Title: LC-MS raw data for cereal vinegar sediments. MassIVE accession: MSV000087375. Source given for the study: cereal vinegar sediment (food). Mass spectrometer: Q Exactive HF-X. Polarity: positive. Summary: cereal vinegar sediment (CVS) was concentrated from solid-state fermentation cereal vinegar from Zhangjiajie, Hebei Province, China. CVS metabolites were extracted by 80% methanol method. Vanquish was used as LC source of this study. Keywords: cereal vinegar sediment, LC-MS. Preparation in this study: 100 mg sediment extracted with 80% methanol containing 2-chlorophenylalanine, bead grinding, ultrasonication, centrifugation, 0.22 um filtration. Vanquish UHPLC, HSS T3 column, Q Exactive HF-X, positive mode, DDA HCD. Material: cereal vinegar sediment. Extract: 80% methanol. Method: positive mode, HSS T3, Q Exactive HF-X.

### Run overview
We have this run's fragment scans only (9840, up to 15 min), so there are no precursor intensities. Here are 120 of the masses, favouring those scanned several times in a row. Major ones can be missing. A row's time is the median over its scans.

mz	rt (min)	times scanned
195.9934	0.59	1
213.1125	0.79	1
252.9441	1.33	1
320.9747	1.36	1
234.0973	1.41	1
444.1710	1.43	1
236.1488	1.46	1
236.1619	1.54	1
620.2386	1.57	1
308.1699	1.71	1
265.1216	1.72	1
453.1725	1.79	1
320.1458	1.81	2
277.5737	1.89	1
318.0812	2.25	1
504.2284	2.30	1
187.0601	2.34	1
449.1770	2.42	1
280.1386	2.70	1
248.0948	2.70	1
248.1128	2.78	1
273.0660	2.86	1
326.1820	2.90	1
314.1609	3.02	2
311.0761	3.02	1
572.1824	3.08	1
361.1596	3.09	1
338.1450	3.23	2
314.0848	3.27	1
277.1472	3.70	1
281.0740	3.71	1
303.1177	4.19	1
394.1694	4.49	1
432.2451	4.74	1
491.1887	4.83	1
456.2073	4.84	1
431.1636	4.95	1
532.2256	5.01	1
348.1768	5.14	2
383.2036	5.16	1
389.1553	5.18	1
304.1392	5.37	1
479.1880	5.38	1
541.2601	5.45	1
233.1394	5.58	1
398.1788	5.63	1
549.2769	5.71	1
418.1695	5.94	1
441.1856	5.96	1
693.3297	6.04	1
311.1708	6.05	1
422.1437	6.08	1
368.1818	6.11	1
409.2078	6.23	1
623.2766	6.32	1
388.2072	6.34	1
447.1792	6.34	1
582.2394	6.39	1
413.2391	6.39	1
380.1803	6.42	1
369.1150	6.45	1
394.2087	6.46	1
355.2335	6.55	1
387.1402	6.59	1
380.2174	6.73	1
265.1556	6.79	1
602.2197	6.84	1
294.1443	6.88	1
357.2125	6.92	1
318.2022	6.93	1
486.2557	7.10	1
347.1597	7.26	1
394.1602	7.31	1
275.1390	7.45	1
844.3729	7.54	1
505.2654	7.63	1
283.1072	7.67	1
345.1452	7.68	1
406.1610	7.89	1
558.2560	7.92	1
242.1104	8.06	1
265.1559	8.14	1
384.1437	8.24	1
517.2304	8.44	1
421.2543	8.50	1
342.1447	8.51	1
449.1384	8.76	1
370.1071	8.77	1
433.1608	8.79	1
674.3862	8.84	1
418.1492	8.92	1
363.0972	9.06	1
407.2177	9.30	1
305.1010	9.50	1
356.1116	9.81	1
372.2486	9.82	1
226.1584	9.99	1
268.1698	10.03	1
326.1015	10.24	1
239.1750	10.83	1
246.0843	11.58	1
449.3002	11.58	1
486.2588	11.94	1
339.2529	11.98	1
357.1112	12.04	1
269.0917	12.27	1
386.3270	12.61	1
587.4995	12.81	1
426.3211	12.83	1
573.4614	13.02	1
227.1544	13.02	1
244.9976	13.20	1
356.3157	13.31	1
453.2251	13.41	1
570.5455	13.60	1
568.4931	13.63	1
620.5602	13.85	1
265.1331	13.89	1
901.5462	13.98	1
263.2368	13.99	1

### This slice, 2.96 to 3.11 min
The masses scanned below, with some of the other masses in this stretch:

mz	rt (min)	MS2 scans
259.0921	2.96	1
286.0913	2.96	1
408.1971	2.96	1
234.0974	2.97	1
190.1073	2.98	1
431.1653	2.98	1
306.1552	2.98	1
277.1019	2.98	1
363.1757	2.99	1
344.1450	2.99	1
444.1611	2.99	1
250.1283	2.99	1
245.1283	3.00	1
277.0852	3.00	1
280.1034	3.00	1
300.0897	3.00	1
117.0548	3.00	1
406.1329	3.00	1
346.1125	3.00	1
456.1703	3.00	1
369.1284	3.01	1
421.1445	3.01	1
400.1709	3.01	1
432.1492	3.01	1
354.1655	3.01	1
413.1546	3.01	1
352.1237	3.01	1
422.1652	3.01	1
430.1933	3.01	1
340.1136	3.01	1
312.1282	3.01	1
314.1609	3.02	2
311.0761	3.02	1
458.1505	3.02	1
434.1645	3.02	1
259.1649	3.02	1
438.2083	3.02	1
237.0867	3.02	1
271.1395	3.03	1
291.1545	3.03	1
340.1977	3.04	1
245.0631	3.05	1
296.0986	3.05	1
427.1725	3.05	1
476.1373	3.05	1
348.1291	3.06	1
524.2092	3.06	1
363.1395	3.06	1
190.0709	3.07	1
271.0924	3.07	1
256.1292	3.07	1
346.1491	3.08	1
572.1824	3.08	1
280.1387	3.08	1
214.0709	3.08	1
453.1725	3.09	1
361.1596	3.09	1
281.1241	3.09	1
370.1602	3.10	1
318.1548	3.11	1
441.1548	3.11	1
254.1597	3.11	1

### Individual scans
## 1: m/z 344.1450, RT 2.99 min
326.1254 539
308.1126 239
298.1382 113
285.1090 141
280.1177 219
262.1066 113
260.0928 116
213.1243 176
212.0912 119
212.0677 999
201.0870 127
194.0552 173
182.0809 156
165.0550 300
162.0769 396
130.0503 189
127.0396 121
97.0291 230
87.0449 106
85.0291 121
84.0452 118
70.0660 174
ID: Small ions: 162.0769 C6H12NO4+, 130.0503 C5H8NO3+, 127.0396 C6H7O3+, 97.0291 C5H5O2+, 87.0449 C4H7O2+, 85.0291 C4H5O2+, 84.0452 C4H6NO+, 70.0660 C4H8N+. Possible markers: 70.0660 (proline immonium). No confident formula. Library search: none.

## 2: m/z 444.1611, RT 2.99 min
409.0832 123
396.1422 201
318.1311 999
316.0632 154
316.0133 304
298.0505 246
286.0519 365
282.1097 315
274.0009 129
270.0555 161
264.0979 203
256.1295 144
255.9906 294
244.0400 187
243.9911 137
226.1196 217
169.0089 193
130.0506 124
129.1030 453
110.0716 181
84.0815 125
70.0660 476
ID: Best ion formula, uncertain: C18H26N3O10+. This ion alone may not settle the call.
Assigned peaks: m/z 70.0660 C4H8N+; m/z 84.0815 C5H10N+; m/z 110.0716 C5H8N3+; m/z 129.1030 C6H13N2O+; m/z 130.0506 C5H8NO3+; m/z 226.1196 C10H16N3O3+; m/z 256.1295 C11H18N3O4+ (loss of C7H8O6); m/z 282.1097 C12H16N3O5+ (loss of C6H10O5); m/z 318.1311 C12H20N3O7+ (loss of C6H6O3); m/z 396.1422 C17H22N3O8+ (loss of CH4O2)

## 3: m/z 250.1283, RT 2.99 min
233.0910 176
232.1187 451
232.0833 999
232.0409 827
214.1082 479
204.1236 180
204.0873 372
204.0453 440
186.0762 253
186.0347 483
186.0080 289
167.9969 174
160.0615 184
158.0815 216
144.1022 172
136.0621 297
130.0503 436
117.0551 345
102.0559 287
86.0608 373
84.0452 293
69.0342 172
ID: C10H20NO6+; most likely C10H19NO6 as [M+H]+. No structure assigned.
Assigned peaks: m/z 69.0342 C4H5O+ (loss of C6H15NO5); m/z 84.0452 C4H6NO+ (loss of C6H14O5); m/z 86.0608 C4H8NO+ (loss of C6H12O5); m/z 102.0559 C4H8NO2+ (loss of C6H12O4); m/z 117.0551 C5H9O3+ (loss of C5H11NO3); m/z 130.0503 C5H8NO3+ (loss of C5H12O3); m/z 144.1022 C7H14NO2+ (loss of C3H6O4); m/z 158.0815 C7H12NO3+ (loss of C3H8O3); m/z 160.0615 C6H10NO4+ (loss of C4H10O2); m/z 186.0762 C8H12NO4+; m/z 204.0873 C8H14NO5+ (loss of C2H6O); m/z 204.1236 C9H18NO4+ (loss of CH2O2); m/z 214.1082 C10H16NO4+ (loss of 2 H2O); m/z 232.1187 C10H18NO5+ (loss of H2O)
Possible structures for C10H19NO6 [M+H]+ (probability): Conagenin, CC(O)C(C)C(O)C(=O)NC(C)(CO)C(=O)O 12%; none of these 88%

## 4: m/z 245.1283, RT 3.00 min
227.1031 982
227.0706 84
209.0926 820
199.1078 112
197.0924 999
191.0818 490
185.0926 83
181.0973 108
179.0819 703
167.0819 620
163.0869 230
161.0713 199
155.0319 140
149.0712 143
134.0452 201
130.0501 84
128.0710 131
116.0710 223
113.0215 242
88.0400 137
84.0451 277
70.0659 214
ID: Best ion formula, uncertain: C14H17N2O2+.

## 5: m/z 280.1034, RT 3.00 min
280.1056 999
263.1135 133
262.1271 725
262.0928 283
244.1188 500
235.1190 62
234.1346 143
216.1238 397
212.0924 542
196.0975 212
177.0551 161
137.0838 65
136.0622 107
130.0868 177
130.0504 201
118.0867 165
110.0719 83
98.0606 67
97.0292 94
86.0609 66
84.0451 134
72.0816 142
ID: Best ion formula, uncertain: C10H18NO8+. This ion alone may not settle the call.

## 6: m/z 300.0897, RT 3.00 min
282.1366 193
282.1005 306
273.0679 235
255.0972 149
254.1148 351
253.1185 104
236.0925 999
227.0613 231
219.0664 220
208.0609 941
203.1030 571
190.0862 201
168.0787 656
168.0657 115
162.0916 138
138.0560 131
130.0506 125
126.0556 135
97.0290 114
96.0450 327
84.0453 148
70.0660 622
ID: Formula candidates: C13H18NO5S+ 0.56. Top candidate: [M+H]+ of C13H17NO5S. Under C13H18NO5S+: peaks explained: 236.0925 C12H14NO4+, 219.0664 C12H11O4+, 208.0609 C10H10NO4+, 190.0862 C11H12NO2+, 168.0657 C8H10NO3+, 162.0916 C10H12NO+, 138.0560 C7H8NO2+, 130.0506 C5H8NO3+, 126.0556 C6H8NO2+, 97.0290 C5H5O2+, 96.0450 C5H6NO+, 84.0453 C4H6NO+, 70.0660 C4H8N+. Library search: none.

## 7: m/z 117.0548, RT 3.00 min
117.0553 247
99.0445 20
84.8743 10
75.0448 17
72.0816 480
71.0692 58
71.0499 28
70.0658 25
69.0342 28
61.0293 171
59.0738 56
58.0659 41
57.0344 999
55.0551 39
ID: C5H9O3+; most likely C5H8O3 as [M+H]+. No structure assigned.
Assigned peaks: m/z 57.0344 C3H5O+ (loss of C2H4O2); m/z 61.0293 C2H5O2+ (loss of C3H4O); m/z 117.0553 C5H9O3+ (precursor)

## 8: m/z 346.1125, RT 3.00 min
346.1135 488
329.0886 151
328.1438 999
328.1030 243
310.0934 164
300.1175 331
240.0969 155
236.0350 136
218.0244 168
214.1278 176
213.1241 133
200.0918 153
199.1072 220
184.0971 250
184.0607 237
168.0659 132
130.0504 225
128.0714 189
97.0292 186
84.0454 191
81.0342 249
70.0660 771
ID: Best ion formula, uncertain: C14H20NO9+. This ion alone may not settle the call.

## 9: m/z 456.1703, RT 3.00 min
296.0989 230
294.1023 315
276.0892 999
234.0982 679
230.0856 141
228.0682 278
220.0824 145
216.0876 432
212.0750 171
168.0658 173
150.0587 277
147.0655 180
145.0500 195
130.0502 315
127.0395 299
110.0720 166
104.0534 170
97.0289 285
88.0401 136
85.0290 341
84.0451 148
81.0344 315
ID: Small ions: 145.0500 C6H9O4+, 130.0502 C5H8NO3+, 127.0395 C6H7O3+, 110.0720 C5H8N3+, 97.0289 C5H5O2+, 88.0401 C3H6NO2+, 85.0290 C4H5O2+, 84.0451 C4H6NO+, 81.0344 C5H5O+. Possible markers: 110.0720 (histidine immonium). No confident formula. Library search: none.

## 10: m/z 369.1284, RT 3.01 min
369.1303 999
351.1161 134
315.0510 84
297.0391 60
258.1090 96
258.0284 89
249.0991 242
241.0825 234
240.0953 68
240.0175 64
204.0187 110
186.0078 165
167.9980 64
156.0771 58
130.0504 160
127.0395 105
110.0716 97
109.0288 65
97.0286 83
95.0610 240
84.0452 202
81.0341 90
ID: Small ions: 156.0771 C6H10N3O2+, 130.0504 C5H8NO3+, 127.0395 C6H7O3+, 110.0716 C5H8N3+, 109.0288 C6H5O2+, 97.0286 C5H5O2+, 95.0610 C5H7N2+, 84.0452 C4H6NO+, 81.0341 C5H5O+. Possible markers: 110.0716 (histidine immonium), 84.0452 (glutamate or glutamine fragment). No confident formula. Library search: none.

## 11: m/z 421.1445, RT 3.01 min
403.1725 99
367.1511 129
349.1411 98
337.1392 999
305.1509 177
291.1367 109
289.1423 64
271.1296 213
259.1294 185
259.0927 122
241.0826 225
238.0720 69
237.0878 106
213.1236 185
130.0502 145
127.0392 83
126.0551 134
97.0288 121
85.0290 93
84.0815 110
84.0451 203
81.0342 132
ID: Losses from the precursor: C6H10O5 to 259.0927, C6H12O6 to 241.0826. Small ions: 130.0502 C5H8NO3+, 127.0392 C6H7O3+, 126.0551 C6H8NO2+, 97.0288 C5H5O2+, 85.0290 C4H5O2+, 84.0815 C5H10N+, 84.0451 C4H6NO+, 81.0342 C5H5O+. Possible markers: 84.0451 (glutamate or glutamine fragment). No confident formula. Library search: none.

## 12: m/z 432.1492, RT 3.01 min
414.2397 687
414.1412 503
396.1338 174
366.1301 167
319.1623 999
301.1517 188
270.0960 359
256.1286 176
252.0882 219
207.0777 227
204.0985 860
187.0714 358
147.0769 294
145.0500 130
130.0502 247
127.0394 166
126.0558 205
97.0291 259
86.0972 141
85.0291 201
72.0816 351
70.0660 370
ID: Losses from the precursor: H2O to 414.1412, C6H12O6 to 252.0882. Small ions: 147.0769 C5H11N2O3+, 145.0500 C6H9O4+, 130.0502 C5H8NO3+, 127.0394 C6H7O3+, 126.0558 C6H8NO2+, 97.0291 C5H5O2+, 86.0972 C5H12N+, 85.0291 C4H5O2+, 72.0816 C4H10N+, 70.0660 C4H8N+. Possible markers: 70.0660 (proline immonium). No confident formula. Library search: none.

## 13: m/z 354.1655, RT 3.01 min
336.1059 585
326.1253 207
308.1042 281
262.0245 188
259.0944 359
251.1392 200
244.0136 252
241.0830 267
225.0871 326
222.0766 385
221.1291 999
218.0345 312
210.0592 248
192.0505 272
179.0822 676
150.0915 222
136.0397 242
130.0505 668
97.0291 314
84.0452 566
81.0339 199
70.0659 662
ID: Best ion formula, uncertain: C16H24N3O6+.
Assigned peaks: m/z 70.0659 C4H8N+; m/z 81.0339 C5H5O+; m/z 84.0452 C4H6NO+; m/z 97.0291 C5H5O2+; m/z 130.0505 C5H8NO3+; m/z 136.0397 C7H6NO2+; m/z 150.0915 C9H12NO+; m/z 179.0822 C9H11N2O2+ (loss of C7H13NO4); m/z 192.0505 C6H10NO6+ (loss of C10H14N2); m/z 221.1291 C12H17N2O2+ (loss of C4H7NO4); m/z 222.0766 C11H12NO4+ (loss of C5H12N2O2); m/z 225.0871 C10H13N2O4+ (loss of C6H11NO2); m/z 241.0830 C10H13N2O5+ (loss of C6H11NO); m/z 259.0944 C10H15N2O6+ (loss of C6H9N)

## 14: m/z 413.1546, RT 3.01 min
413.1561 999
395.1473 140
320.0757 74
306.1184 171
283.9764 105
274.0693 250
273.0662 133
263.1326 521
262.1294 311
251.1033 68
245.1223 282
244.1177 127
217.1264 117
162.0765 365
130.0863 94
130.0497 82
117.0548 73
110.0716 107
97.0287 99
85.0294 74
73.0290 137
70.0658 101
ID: Best ion formula, uncertain: C18H25N2O9+. This ion alone may not settle the call.

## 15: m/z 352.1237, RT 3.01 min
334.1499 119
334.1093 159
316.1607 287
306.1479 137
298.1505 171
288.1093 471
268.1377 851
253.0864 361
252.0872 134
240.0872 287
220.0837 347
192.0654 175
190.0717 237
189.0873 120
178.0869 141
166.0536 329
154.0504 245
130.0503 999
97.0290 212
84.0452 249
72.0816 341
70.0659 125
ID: C13H22NO10+; most likely C13H21NO10 as [M+H]+. No structure assigned.
Assigned peaks: m/z 70.0659 C4H8N+; m/z 72.0816 C4H10N+; m/z 84.0452 C4H6NO+; m/z 97.0290 C5H5O2+; m/z 130.0503 C5H8NO3+; m/z 154.0504 C7H8NO3+ (loss of C6H14O7); m/z 178.0869 C10H12NO2+; m/z 190.0717 C7H12NO5+ (loss of C6H10O5); m/z 240.0872 C11H14NO5+; m/z 252.0872 C12H14NO5+; m/z 288.1093 C12H18NO7+ (loss of CH2O2 + H2O)

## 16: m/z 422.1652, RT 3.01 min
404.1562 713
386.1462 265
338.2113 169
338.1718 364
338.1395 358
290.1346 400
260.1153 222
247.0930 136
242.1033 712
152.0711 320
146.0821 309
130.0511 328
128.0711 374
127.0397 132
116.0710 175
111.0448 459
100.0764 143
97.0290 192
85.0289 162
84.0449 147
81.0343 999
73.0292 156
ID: Losses from the precursor: H2O to 404.1562, 2 H2O to 386.1462, C6H12O6 to 242.1033. Small ions: 152.0711 C8H10NO2+, 146.0821 C6H12NO3+, 128.0711 C6H10NO2+, 127.0397 C6H7O3+, 116.0710 C5H10NO2+, 111.0448 C6H7O2+, 100.0764 C5H10NO+, 97.0290 C5H5O2+, 85.0289 C4H5O2+, 84.0449 C4H6NO+, 81.0343 C5H5O+, 73.0292 C3H5O2+. No confident formula. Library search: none.

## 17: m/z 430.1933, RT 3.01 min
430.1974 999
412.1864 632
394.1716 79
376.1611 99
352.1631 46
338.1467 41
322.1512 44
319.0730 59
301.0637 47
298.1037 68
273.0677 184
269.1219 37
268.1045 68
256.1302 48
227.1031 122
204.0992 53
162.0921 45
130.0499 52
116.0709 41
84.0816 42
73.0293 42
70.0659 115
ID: Best ion formula, uncertain: C17H28N5O8+.

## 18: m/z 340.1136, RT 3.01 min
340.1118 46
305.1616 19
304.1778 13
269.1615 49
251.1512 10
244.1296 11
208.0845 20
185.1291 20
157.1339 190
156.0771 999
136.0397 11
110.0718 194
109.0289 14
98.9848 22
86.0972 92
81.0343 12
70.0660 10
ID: Formula candidates: C14H18N3O7+ 0.88. Top candidate: [M+H]+ of C14H17N3O7. Under C14H18N3O7+: assigned product ions: 156.0771 C6H10N3O2+, 110.0718 C5H8N3+, 86.0972 C5H12N+. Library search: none.

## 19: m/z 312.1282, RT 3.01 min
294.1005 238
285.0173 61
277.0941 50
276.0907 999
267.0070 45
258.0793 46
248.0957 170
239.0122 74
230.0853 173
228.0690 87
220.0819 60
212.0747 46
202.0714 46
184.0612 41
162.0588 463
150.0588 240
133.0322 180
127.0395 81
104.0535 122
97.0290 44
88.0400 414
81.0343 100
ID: Small ions: 127.0395 C6H7O3+, 88.0400 C3H6NO2+, 81.0343 C5H5O+. No confident formula. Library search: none.

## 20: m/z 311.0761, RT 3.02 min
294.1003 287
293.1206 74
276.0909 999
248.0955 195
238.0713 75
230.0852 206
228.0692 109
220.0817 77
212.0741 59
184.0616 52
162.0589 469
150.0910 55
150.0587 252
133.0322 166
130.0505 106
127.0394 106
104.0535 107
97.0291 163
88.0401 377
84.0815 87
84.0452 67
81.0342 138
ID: Small ions: 130.0505 C5H8NO3+, 127.0394 C6H7O3+, 97.0291 C5H5O2+, 88.0401 C3H6NO2+, 84.0815 C5H10N+, 84.0452 C4H6NO+, 81.0342 C5H5O+. No confident formula. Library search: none.

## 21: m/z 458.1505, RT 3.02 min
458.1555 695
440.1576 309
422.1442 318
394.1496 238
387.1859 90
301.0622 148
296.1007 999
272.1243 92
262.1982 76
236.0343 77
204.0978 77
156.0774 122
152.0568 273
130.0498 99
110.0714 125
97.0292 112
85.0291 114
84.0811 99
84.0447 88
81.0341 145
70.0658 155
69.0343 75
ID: Small ions: 156.0774 C6H10N3O2+, 110.0714 C5H8N3+, 97.0292 C5H5O2+, 85.0291 C4H5O2+, 84.0811 C5H10N+, 84.0447 C4H6NO+, 81.0341 C5H5O+, 70.0658 C4H8N+, 69.0343 C4H5O+. Possible markers: 70.0658 (proline immonium). No confident formula. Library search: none.

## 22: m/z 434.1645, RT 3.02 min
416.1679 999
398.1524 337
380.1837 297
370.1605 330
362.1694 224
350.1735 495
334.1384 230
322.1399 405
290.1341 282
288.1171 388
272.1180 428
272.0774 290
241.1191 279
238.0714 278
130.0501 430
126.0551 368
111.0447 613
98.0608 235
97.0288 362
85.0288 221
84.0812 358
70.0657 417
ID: Small ions: 130.0501 C5H8NO3+, 126.0551 C6H8NO2+, 111.0447 C6H7O2+, 98.0608 C5H8NO+, 97.0288 C5H5O2+, 85.0288 C4H5O2+, 84.0812 C5H10N+, 70.0657 C4H8N+. Possible markers: 84.0812 (lysine or pipecolate immonium), 70.0657 (proline immonium). No confident formula. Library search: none.

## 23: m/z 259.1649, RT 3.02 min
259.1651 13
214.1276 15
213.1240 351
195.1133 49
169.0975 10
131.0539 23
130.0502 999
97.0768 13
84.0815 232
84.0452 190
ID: C12H23N2O4+; most likely C12H22N2O4 as [M+H]+. No structure assigned.
Assigned peaks: m/z 84.0452 C4H6NO+ (loss of C8H17NO3); m/z 84.0815 C5H10N+ (loss of C7H13NO4); m/z 130.0502 C5H8NO3+ (loss of C7H15NO); m/z 195.1133 C10H15N2O2+; m/z 213.1240 C10H17N2O3+ (loss of C2H6O); m/z 259.1651 C12H23N2O4+ (precursor)

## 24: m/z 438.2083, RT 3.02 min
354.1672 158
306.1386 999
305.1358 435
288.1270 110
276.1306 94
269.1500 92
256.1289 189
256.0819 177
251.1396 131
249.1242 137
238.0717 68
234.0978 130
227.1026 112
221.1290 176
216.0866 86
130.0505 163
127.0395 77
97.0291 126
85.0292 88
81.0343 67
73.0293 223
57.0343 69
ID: Best ion formula, uncertain: C17H32N3O10+. This ion alone may not settle the call.

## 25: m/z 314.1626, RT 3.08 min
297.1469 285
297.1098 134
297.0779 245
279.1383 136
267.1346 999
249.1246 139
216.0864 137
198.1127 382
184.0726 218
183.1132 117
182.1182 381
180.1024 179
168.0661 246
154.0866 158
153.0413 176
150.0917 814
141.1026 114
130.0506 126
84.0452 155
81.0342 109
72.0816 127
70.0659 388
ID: Small ions: 154.0866 C8H12NO2+, 150.0917 C9H12NO+, 141.1026 C7H13N2O+, 84.0452 C4H6NO+, 81.0342 C5H5O+, 72.0816 C4H10N+, 70.0659 C4H8N+. Possible markers: 84.0452 (glutamate or glutamine fragment), 70.0659 (proline immonium). No confident formula. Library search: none.

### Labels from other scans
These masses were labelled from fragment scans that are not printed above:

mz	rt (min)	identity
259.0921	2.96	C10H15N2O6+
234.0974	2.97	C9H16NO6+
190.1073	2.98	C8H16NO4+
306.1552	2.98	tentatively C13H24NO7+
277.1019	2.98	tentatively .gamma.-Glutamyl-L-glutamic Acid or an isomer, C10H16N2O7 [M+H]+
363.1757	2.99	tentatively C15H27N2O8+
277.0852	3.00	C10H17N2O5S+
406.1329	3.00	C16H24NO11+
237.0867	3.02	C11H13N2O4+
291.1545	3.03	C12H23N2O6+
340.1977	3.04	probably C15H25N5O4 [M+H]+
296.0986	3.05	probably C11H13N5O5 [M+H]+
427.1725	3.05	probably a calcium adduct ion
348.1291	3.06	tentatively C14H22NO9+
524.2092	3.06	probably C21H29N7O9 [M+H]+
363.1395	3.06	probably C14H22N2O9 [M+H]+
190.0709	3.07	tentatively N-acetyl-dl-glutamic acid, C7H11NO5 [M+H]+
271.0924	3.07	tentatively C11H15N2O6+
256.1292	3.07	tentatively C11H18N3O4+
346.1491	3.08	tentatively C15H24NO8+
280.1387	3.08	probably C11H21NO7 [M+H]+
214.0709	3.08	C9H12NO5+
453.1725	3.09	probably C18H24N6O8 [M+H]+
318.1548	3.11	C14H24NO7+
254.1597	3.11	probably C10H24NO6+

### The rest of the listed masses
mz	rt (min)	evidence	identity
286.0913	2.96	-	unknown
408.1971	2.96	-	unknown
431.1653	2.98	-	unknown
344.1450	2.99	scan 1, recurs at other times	unknown (perhaps background, or a peak's tail)
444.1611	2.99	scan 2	tentatively C18H26N3O10+
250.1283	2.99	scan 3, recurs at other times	probably C10H19NO6 [M+H]+ (perhaps background, or a peak's tail)
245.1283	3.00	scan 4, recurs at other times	tentatively C14H17N2O2+ (perhaps background, or a peak's tail)
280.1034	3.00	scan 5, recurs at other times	tentatively C10H18NO8+ (perhaps background, or a peak's tail)
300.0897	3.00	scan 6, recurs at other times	unknown (perhaps background, or a peak's tail)
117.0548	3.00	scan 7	probably C5H8O3 [M+H]+
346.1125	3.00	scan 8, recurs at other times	tentatively C14H20NO9+ (perhaps background, or a peak's tail)
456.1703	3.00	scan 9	unknown
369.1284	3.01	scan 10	unknown
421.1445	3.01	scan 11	unknown
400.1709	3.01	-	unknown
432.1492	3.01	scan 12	unknown
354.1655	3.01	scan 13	tentatively C16H24N3O6+
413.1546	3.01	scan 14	tentatively C18H25N2O9+
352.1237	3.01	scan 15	probably C13H21NO10 [M+H]+
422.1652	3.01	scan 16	unknown
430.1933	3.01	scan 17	tentatively C17H28N5O8+
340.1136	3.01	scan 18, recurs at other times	unknown (perhaps background, or a peak's tail)
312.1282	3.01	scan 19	unknown
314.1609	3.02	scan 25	unknown
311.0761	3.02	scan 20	unknown
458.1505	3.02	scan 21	unknown
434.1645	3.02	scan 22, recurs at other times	unknown (perhaps background, or a peak's tail)
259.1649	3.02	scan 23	probably C12H22N2O4 [M+H]+
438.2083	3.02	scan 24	tentatively C17H32N3O10+
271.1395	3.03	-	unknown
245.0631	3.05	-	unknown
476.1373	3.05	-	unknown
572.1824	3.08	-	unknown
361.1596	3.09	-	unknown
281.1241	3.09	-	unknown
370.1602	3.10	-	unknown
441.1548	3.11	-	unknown